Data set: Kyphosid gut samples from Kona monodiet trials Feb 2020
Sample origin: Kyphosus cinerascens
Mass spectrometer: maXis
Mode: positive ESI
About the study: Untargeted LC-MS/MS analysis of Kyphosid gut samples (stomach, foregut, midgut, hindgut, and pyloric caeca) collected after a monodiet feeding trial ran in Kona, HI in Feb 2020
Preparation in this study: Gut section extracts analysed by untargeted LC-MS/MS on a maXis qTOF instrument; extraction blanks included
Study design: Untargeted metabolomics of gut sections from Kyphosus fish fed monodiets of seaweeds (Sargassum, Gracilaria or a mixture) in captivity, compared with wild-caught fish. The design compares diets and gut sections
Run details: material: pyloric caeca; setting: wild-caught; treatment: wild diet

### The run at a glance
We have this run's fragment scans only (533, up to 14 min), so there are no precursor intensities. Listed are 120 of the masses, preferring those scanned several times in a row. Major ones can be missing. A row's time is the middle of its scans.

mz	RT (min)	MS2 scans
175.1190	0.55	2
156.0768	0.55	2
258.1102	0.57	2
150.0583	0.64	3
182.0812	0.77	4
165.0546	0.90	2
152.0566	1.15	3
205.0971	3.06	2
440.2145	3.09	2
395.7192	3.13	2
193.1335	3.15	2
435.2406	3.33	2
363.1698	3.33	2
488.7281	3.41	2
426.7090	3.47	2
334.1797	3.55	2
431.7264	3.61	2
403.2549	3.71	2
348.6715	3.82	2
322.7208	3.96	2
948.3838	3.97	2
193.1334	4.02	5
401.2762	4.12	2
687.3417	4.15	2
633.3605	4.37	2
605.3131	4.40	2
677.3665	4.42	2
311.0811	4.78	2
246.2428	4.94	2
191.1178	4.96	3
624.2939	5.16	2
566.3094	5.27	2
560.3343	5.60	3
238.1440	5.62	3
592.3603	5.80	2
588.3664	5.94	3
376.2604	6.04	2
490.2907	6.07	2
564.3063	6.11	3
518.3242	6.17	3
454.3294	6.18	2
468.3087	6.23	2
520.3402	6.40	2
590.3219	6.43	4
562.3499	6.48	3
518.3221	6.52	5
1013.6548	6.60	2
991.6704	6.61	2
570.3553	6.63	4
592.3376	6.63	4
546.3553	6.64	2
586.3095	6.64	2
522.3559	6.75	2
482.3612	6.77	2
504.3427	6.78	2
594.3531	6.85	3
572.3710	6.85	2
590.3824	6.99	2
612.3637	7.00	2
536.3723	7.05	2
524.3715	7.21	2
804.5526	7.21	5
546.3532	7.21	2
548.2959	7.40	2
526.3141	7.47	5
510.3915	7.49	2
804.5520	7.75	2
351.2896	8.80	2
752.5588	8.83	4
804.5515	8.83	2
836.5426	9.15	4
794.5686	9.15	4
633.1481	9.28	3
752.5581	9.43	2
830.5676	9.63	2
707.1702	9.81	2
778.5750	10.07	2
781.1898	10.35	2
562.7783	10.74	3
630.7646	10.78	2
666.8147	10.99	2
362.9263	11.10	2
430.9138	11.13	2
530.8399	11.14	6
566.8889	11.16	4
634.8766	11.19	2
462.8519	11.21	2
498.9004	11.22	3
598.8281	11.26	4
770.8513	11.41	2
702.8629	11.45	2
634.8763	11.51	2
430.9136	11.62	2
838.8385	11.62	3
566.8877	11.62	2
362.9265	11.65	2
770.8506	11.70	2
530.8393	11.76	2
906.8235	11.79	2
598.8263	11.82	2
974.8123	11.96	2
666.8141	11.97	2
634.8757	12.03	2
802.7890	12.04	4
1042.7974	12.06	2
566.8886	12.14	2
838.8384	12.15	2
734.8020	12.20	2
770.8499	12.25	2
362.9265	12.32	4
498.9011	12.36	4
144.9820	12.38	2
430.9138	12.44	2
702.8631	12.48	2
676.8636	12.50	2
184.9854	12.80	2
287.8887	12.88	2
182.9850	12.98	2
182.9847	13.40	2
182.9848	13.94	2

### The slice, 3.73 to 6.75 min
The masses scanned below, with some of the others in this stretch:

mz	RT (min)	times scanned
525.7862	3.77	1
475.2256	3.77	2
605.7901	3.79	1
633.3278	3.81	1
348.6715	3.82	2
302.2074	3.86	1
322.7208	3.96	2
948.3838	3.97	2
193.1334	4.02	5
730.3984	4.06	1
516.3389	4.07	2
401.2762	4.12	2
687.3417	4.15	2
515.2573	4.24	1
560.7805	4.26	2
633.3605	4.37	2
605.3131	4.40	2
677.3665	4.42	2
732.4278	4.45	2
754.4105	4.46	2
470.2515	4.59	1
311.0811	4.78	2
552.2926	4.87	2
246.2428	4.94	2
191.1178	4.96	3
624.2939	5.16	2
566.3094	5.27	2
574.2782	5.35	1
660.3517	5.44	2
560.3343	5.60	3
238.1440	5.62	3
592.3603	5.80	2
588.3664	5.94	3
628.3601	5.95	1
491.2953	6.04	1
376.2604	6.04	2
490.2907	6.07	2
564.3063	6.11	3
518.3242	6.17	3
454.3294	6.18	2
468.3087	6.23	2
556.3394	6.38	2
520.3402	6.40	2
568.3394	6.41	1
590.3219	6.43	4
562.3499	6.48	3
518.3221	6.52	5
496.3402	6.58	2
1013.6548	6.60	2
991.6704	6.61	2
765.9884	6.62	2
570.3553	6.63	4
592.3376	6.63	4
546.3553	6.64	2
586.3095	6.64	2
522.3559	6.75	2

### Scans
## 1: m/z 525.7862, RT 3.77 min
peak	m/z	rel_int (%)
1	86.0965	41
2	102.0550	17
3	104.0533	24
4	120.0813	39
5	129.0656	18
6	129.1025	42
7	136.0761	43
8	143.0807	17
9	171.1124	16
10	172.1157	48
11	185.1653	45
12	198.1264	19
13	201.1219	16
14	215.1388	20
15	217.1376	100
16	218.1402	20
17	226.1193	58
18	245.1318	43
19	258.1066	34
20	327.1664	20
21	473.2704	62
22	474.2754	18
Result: Small ions: 136.0761 C8H10NO+, 129.1025 C6H13N2O+, 129.0656 C5H9N2O2+, 120.0813 C8H10N+, 102.0550 C4H8NO2+, 86.0965 C5H12N+. Possible markers: 136.0761 (tyrosine immonium), 120.0813 (phenylalanine immonium), 86.0965 (leucine or isoleucine immonium). No formula scored well. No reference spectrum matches.

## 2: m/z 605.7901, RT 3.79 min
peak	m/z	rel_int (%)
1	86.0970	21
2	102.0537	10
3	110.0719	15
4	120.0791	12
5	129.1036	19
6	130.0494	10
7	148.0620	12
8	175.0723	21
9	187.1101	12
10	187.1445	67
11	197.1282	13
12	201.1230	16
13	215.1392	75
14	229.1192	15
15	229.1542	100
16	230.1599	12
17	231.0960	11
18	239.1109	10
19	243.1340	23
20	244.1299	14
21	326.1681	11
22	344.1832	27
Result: Small ions: 148.0620 C6H6N5+, 110.0719 C5H8N3+, 86.0970 C5H12N+. Possible markers: 86.0970 (leucine or isoleucine immonium). No formula scored well. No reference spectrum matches.

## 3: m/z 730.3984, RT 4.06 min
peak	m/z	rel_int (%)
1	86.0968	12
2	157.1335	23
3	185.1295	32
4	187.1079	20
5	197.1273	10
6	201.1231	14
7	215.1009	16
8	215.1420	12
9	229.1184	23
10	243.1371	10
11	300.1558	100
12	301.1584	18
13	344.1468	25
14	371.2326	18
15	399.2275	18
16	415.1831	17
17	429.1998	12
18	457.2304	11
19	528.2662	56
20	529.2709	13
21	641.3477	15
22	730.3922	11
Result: Small ions: 157.1335 C8H17N2O+, 86.0968 C5H12N+. No formula scored well. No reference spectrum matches.

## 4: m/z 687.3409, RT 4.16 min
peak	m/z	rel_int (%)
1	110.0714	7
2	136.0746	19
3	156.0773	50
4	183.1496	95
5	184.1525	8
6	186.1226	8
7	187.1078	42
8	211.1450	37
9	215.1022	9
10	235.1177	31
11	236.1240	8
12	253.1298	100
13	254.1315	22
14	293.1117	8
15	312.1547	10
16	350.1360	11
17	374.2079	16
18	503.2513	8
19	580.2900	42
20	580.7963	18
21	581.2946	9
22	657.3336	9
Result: Small ions: 156.0773 C6H10N3O2+, 110.0714 C5H8N3+. No formula scored well. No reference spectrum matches.

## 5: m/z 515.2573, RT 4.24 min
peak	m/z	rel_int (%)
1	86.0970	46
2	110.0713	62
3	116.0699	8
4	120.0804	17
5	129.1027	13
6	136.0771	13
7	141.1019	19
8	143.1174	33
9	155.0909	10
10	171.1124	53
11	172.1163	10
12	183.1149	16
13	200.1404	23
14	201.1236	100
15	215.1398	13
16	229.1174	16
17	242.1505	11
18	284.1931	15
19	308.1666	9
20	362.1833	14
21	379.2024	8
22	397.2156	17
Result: Small ions: 129.1027 C6H13N2O+, 110.0713 C5H8N3+, 86.0970 C5H12N+. Possible markers: 110.0713 (histidine immonium), 86.0970 (leucine or isoleucine immonium). No formula scored well. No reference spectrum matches.

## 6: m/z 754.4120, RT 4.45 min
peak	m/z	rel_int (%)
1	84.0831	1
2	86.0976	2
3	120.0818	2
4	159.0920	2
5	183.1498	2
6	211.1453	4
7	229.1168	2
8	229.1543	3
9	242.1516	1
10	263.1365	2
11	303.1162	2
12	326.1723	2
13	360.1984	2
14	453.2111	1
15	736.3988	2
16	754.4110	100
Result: Level 4: C39H53F2N7O6 | [M+H]+.
Annotated peaks: 159.0920 C10H11N2+; 183.1498 C10H19N2O+; 229.1168 C8H15N5O3+•; 229.1543 C11H21N2O3+; 242.1516 C8H21FN3O4+; 263.1365 C15H17F2N2+; 453.2111 C25H27F2N4O2+; 736.3988 C39H52F2N7O5+ (H2O lost); 754.4110 C39H54F2N7O6+ (precursor)

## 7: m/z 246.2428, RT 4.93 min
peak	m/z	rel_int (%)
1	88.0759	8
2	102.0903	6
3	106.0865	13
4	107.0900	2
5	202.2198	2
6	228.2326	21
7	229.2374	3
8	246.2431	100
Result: Ion formula C14H32NO2+; adduct and structure open. Confidence 1.00.
Annotated peaks: 228.2326 C14H30NO+ (H2O lost); 246.2431 C14H32NO2+ (precursor)

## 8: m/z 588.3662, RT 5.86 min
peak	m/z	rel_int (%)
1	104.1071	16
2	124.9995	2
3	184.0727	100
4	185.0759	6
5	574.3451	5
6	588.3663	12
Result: [M+H]+ of PC 22:3, C30H54NO8P. Confidence 0.92.
Annotated peaks: 104.1071 C5H14NO+; 184.0727 C5H15NO4P+; 588.3663 C30H55NO8P+ (precursor)

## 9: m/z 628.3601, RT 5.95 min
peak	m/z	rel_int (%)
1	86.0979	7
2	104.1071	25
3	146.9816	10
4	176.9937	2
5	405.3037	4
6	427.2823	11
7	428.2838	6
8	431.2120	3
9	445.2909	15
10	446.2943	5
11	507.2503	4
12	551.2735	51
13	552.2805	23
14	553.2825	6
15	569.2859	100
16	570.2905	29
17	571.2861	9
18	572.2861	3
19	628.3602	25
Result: A weak lead: PC 22:2;O, C30H56NO9P, [M+Na]+. Confidence 0.69.
Annotated peaks: 104.1071 C5H14NO+; 146.9816 C2H5NaO4P+; 569.2859 C27H47NaO9P+ (C3H9N lost); 628.3602 C30H56NNaO9P+ (precursor)

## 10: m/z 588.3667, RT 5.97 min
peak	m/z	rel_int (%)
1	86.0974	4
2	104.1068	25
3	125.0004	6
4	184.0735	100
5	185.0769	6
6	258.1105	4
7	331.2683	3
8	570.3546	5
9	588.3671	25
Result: [M+H]+ of PC 22:3, C30H54NO8P. Confidence 0.93.
Annotated peaks: 86.0974 C5H12N+; 104.1068 C5H14NO+; 125.0004 C2H6O4P+; 184.0735 C5H15NO4P+; 258.1105 C8H21NO6P+; 588.3671 C30H55NO8P+ (precursor)

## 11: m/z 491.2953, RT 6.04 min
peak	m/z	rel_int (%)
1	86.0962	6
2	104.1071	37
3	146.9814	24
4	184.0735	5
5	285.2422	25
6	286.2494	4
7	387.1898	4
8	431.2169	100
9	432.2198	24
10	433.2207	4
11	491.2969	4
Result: A weak lead: LPC 14:0, C22H46NO7P, [M+Na]+. What was isolated is the M+1 isotope of that ion. Confidence 0.69.

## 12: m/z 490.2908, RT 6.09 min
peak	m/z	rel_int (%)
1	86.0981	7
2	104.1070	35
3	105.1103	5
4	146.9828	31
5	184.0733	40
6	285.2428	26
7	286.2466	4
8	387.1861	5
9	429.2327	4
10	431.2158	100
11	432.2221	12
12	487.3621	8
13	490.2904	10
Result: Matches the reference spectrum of LPC 14:0: C22H46NO7P, ion [M+Na]+.
Annotated peaks: 104.1070 C5H14NO+; 146.9828 C2H5NaO4P+; 285.2428 C17H33O3+; 490.2904 C22H46NNaO7P+ (precursor)

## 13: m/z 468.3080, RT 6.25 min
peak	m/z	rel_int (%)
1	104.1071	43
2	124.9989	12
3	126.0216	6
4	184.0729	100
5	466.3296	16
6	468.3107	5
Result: Lipid: LPC 14:0 (C22H46NO7P, [M+H]+).
Annotated peaks: 104.1071 C5H14NO+; 184.0729 C5H15NO4P+; 468.3107 C22H47NO7P+ (precursor)

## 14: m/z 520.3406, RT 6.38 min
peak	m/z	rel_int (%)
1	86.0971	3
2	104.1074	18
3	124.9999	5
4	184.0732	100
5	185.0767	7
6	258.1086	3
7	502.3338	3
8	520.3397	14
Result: LPC 18:2, C26H50NO7P, [M+H]+; lysophosphatidylcholine by its class-specific fragments. Double-bond position and branching are not determined.
Annotated peaks: 104.1074 C5H14NO+; 124.9999 C2H6O4P+; 184.0732 C5H15NO4P+; 520.3397 C26H51NO7P+ (precursor)

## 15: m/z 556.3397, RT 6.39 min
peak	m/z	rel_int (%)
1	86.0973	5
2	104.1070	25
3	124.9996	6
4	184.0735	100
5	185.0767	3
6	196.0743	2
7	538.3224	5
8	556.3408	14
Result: Level 3: LPC 21:5 | C29H50NO7P | [M+H]+.
Annotated peaks: 86.0973 C5H12N+; 104.1070 C5H14NO+; 124.9996 C2H6O4P+; 184.0735 C5H15NO4P+; 556.3408 C29H51NO7P+ (precursor)

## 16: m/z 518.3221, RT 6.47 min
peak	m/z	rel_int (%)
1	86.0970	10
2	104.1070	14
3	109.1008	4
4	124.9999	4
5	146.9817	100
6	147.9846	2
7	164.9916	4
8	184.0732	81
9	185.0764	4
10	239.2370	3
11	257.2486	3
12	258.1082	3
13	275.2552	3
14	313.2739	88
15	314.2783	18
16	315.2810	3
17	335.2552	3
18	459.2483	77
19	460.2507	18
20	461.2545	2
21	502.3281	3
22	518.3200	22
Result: Tentative: LPC 16:0 (C24H50NO7P, [M+Na]+).
Annotated peaks: 86.0970 C5H12N+; 104.1070 C5H14NO+; 109.1008 C8H13+; 146.9817 C2H5NaO4P+; 313.2739 C19H37O3+; 459.2483 C21H41NaO7P+ (C3H9N lost); 518.3200 C24H50NNaO7P+ (precursor)

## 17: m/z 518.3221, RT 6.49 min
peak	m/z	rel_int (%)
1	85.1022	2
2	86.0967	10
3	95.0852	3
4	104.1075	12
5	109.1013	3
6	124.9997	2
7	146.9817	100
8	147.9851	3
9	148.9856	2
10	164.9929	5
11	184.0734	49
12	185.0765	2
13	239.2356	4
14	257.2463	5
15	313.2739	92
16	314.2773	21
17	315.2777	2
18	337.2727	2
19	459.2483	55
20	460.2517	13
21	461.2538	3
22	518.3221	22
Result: Level 3: C24H50NO7P | [M+Na]+ | LPC 16:0 or isomer.
Annotated peaks: 85.1022 C6H13+; 86.0967 C5H12N+; 95.0852 C7H11+; 104.1075 C5H14NO+; 109.1013 C8H13+; 146.9817 C2H5NaO4P+; 313.2739 C19H37O3+; 459.2483 C21H41NaO7P+ (C3H9N lost); 518.3221 C24H50NNaO7P+ (precursor)

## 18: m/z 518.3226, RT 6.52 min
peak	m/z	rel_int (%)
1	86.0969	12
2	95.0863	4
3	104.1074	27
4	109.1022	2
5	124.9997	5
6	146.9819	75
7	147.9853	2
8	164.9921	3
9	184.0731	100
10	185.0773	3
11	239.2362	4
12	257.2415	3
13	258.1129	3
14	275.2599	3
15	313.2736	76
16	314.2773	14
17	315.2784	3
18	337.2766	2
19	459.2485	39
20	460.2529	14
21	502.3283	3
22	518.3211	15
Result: Ion formula C24H50NNaO7P+; adduct and structure open. Confidence 1.00. Likely class: Glycerophospholipids.
Annotated peaks: 86.0969 C5H12N+; 95.0863 C7H11+; 104.1074 C5H14NO+; 146.9819 C2H5NaO4P+; 313.2736 C19H37O3+; 459.2485 C21H41NaO7P+ (C3H9N lost); 518.3211 C24H50NNaO7P+ (precursor)

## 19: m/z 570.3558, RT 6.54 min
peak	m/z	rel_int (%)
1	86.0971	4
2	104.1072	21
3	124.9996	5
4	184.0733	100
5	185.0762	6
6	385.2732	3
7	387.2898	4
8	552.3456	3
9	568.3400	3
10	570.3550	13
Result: lysophosphatidylcholine; LPC 22:5; C30H52NO7P; [M+H]+.
Annotated peaks: 86.0971 C5H12N+; 104.1072 C5H14NO+; 124.9996 C2H6O4P+; 184.0733 C5H15NO4P+; 570.3550 C30H53NO7P+ (precursor)

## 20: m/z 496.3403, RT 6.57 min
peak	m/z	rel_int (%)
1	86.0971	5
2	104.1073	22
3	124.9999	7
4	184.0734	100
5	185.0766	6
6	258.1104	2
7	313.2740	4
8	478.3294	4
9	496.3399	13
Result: Appears at about the same time as scan 16, and together they fit one molecule, C24H50NO7P, as [M+Na]+ there and [M+H]+ here. Fragments are those of a lysophosphatidylcholine. Mass fits LPC 16:0, C24H50NO7P, as [M+H]+.
Annotated peaks: 86.0971 C5H12N+; 104.1073 C5H14NO+; 124.9999 C2H6O4P+; 184.0734 C5H15NO4P+; 313.2740 C19H37O3+; 478.3294 C24H49NO6P+ (H2O lost); 496.3399 C24H51NO7P+ (precursor)

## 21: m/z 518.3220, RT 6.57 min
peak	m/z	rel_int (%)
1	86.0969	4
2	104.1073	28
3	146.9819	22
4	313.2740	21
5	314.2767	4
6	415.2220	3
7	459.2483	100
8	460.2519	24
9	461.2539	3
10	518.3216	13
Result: Elutes with scan 20, and together they fit one molecule, C24H50NO7P, as [M+H]+ there and [M+Na]+ here. C24H50NO7P, [M+Na]+: LPC 16:0 or an isomer (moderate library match).
Annotated peaks: 86.0969 C5H12N+; 104.1073 C5H14NO+; 146.9819 C2H5NaO4P+; 313.2740 C19H37O3+; 415.2220 C19H37NaO6P+; 459.2483 C21H41NaO7P+ (C3H9N lost); 518.3216 C24H50NNaO7P+ (precursor)

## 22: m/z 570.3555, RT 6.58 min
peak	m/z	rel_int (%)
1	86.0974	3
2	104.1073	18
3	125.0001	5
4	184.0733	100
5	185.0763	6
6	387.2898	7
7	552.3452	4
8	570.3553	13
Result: Fragments are those of a lysophosphatidylcholine. Mass fits LPC 22:5, C30H52NO7P, as [M+H]+.
Annotated peaks: 104.1073 C5H14NO+; 125.0001 C2H6O4P+; 184.0733 C5H15NO4P+; 387.2898 C25H39O3+; 570.3553 C30H53NO7P+ (precursor)

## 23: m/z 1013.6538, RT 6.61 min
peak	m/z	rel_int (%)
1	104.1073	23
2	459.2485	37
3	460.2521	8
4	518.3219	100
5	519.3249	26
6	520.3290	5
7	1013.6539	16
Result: Appears at about the same time as scan 20, and together they fit one molecule, C24H50NO7P, as [M+H]+ there and [2M+Na]+ here. The ion is then C48H100N2NaO14P2+.
Annotated peaks: 104.1073 C5H14NO+; 518.3219 C24H50NNaO7P+; 1013.6539 C48H100N2NaO14P2+ (precursor)

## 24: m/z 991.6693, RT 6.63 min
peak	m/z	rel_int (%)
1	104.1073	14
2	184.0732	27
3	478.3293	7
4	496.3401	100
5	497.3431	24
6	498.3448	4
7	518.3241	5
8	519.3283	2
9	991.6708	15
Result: Appears at about the same time as scan 20, and together they fit one molecule, C24H50NO7P, as [M+H]+ there and [2M+H]+ here. The ion is then C48H101N2O14P2+.
Annotated peaks: 104.1073 C5H14NO+; 184.0732 C5H15NO4P+; 478.3293 C24H49NO6P+; 496.3401 C24H51NO7P+; 518.3241 C26H49NO7P+; 991.6708 C48H101N2O14P2+ (precursor)

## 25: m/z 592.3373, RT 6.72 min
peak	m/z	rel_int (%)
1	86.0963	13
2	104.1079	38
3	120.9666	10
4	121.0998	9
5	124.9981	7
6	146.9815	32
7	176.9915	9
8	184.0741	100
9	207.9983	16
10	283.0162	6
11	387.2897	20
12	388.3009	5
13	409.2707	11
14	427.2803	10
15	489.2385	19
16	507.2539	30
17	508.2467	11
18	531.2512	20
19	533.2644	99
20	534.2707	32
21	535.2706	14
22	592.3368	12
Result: Appears at about the same time as scan 19, and together they fit one molecule, C30H52NO7P, as [M+H]+ there and [M+Na]+ here. That would make the ion C30H52NNaO7P+.
Annotated peaks: 86.0963 C5H12N+; 104.1079 C5H14NO+; 146.9815 C2H5NaO4P+; 207.9983 C3H8NNaO6P+; 387.2897 C25H39O3+; 388.3009 C28H38N+; 489.2385 C25H39NaO6P+; 533.2644 C27H43NaO7P+ (C3H9N lost); 592.3368 C30H52NNaO7P+ (precursor)

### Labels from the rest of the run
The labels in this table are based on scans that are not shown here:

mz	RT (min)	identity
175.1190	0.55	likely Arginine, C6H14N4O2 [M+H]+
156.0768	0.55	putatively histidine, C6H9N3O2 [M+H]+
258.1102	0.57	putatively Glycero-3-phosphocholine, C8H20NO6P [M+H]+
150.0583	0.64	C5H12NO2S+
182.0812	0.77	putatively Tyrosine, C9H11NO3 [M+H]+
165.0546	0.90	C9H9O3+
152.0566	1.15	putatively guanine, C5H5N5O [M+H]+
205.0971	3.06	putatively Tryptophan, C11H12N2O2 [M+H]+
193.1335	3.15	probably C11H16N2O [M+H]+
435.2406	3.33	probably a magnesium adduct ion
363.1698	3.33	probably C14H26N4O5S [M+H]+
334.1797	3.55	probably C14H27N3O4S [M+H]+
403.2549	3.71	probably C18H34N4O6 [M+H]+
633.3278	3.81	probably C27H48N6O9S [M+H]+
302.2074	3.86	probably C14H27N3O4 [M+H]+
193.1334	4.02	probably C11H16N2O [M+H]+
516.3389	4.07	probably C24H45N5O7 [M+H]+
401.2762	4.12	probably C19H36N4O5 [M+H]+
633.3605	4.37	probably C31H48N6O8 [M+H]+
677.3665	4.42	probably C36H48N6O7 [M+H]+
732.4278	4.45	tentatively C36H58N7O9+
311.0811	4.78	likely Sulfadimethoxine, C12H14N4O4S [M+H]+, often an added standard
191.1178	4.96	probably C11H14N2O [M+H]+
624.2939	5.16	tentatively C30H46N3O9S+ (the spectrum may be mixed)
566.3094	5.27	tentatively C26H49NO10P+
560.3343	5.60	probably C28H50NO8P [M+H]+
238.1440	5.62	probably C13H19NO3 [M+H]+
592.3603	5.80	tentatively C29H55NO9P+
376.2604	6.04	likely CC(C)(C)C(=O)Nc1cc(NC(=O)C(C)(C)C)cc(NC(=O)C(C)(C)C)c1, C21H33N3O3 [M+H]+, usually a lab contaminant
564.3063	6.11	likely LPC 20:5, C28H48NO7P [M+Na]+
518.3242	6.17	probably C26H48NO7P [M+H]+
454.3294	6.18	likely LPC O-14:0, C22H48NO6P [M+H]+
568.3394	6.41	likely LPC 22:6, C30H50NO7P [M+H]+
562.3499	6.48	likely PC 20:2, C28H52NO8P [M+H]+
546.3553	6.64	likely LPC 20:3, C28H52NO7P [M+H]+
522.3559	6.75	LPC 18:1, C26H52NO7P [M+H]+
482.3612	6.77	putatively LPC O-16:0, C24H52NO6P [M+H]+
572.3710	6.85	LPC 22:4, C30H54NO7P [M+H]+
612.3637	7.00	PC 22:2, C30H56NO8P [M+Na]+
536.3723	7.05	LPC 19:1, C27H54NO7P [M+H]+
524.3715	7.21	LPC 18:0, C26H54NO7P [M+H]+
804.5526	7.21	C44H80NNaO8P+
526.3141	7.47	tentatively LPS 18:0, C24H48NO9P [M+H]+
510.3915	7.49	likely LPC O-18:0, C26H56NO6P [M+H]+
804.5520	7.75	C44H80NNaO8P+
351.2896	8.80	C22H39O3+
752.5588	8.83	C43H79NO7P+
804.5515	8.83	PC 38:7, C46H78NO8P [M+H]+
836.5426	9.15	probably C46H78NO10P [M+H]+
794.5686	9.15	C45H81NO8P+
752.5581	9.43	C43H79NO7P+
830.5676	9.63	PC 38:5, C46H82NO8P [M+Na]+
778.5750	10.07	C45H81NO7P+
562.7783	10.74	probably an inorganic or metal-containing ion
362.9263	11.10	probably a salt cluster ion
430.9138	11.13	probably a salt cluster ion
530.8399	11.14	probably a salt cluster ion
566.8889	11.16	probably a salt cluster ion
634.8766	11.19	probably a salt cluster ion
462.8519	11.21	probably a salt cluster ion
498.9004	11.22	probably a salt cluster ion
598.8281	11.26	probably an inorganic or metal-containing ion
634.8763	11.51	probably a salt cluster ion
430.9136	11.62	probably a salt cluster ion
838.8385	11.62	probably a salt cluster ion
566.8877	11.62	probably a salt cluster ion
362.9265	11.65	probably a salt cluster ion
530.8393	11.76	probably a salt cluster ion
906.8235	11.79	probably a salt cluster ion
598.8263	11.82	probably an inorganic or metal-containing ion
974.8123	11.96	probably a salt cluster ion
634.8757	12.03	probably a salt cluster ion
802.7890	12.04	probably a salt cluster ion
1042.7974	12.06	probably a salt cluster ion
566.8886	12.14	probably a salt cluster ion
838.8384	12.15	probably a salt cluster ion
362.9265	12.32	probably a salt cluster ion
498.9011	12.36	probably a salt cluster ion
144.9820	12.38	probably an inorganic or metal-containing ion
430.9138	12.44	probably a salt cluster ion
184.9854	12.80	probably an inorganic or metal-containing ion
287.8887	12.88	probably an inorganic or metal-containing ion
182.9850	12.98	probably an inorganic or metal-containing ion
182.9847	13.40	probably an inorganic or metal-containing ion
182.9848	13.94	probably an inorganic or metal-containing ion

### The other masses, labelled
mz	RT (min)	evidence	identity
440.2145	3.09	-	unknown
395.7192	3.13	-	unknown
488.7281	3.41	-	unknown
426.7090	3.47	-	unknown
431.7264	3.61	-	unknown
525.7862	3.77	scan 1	unknown
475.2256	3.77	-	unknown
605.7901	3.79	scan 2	unknown
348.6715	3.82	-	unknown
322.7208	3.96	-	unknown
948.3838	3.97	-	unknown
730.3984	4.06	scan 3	unknown
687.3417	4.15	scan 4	unknown
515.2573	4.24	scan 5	unknown
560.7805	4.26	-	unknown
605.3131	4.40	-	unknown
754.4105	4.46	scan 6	probably C39H53F2N7O6 [M+H]+
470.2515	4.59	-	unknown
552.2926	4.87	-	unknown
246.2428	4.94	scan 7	C14H32NO2+
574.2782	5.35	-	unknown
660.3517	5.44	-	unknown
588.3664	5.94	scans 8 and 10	PC 22:3, C30H54NO8P [M+H]+
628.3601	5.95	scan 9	tentatively PC 22:2;O, C30H56NO9P [M+Na]+
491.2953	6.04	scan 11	perhaps an isotope peak of C22H46NNaO7P+
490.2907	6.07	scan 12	putatively LPC 14:0, C22H46NO7P [M+Na]+
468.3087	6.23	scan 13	LPC 14:0, C22H46NO7P [M+H]+
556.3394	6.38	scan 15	LPC 21:5, C29H50NO7P [M+H]+
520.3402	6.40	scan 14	LPC 18:2, C26H50NO7P [M+H]+
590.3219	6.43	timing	probably [M+Na]+ of the molecule that gives 568.3394 (likely LPC 22:6)
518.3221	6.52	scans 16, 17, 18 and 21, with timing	probably [M+Na]+ of the molecule that gives 496.3402 (LPC 16:0)
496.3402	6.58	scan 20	LPC 16:0, C24H50NO7P [M+H]+
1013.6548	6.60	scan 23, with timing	probably [2M+Na]+ of the molecule that gives 496.3402 (LPC 16:0)
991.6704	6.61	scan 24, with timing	probably [2M+H]+ of the molecule that gives 496.3402 (LPC 16:0)
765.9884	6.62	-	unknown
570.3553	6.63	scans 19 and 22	LPC 22:5, C30H52NO7P [M+H]+
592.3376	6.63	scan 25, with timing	probably [M+Na]+ of the molecule that gives 570.3553 (LPC 22:5)
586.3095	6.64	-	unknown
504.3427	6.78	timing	probably [M+Na]+ of the molecule that gives 482.3612 (putatively LPC O-16:0)
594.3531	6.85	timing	probably [M+Na]+ of the molecule that gives 572.3710 (LPC 22:4)
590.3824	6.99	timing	probably [M+H]+ of the molecule that gives 612.3637 (PC 22:2)
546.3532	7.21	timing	probably [M+Na]+ of the molecule that gives 524.3715 (LPC 18:0)
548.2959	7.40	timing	probably [M+Na]+ of the molecule that gives 526.3141 (tentatively LPS 18:0)
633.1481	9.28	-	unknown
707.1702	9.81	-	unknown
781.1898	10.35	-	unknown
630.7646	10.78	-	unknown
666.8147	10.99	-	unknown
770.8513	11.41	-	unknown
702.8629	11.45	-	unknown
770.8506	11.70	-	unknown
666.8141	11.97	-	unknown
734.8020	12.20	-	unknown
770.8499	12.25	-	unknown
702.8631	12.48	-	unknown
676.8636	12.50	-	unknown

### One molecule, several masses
- At 6.41 min, 2 masses probably come from one molecule, likely LPC 22:6 (C30H50NO7P): 568.3394 [M+H]+ and 590.3219 [M+Na]+.
- At 6.58 min, 4 masses probably come from one molecule, LPC 16:0 (C24H50NO7P): 496.3402 [M+H]+, 518.3221 [M+Na]+, 991.6704 [2M+H]+ and 1013.6548 [2M+Na]+.
- At 6.63 min, 2 masses probably come from one molecule, LPC 22:5 (C30H52NO7P): 570.3553 [M+H]+ and 592.3376 [M+Na]+.
- At 6.77 min, 2 masses probably come from one molecule, putatively LPC O-16:0 (C24H52NO6P): 482.3612 [M+H]+ and 504.3427 [M+Na]+.
- At 6.85 min, 2 masses probably come from one molecule, LPC 22:4 (C30H54NO7P): 572.3710 [M+H]+ and 594.3531 [M+Na]+.
- At 7.00 min, 2 masses probably come from one molecule, PC 22:2 (C30H56NO8P): 612.3637 [M+Na]+ and 590.3824 [M+H]+.
- At 7.21 min, 2 masses probably come from one molecule, LPC 18:0 (C26H54NO7P): 524.3715 [M+H]+ and 546.3532 [M+Na]+.
- At 7.47 min, 2 masses probably come from one molecule, tentatively LPS 18:0 (C24H48NO9P): 526.3141 [M+H]+ and 548.2959 [M+Na]+.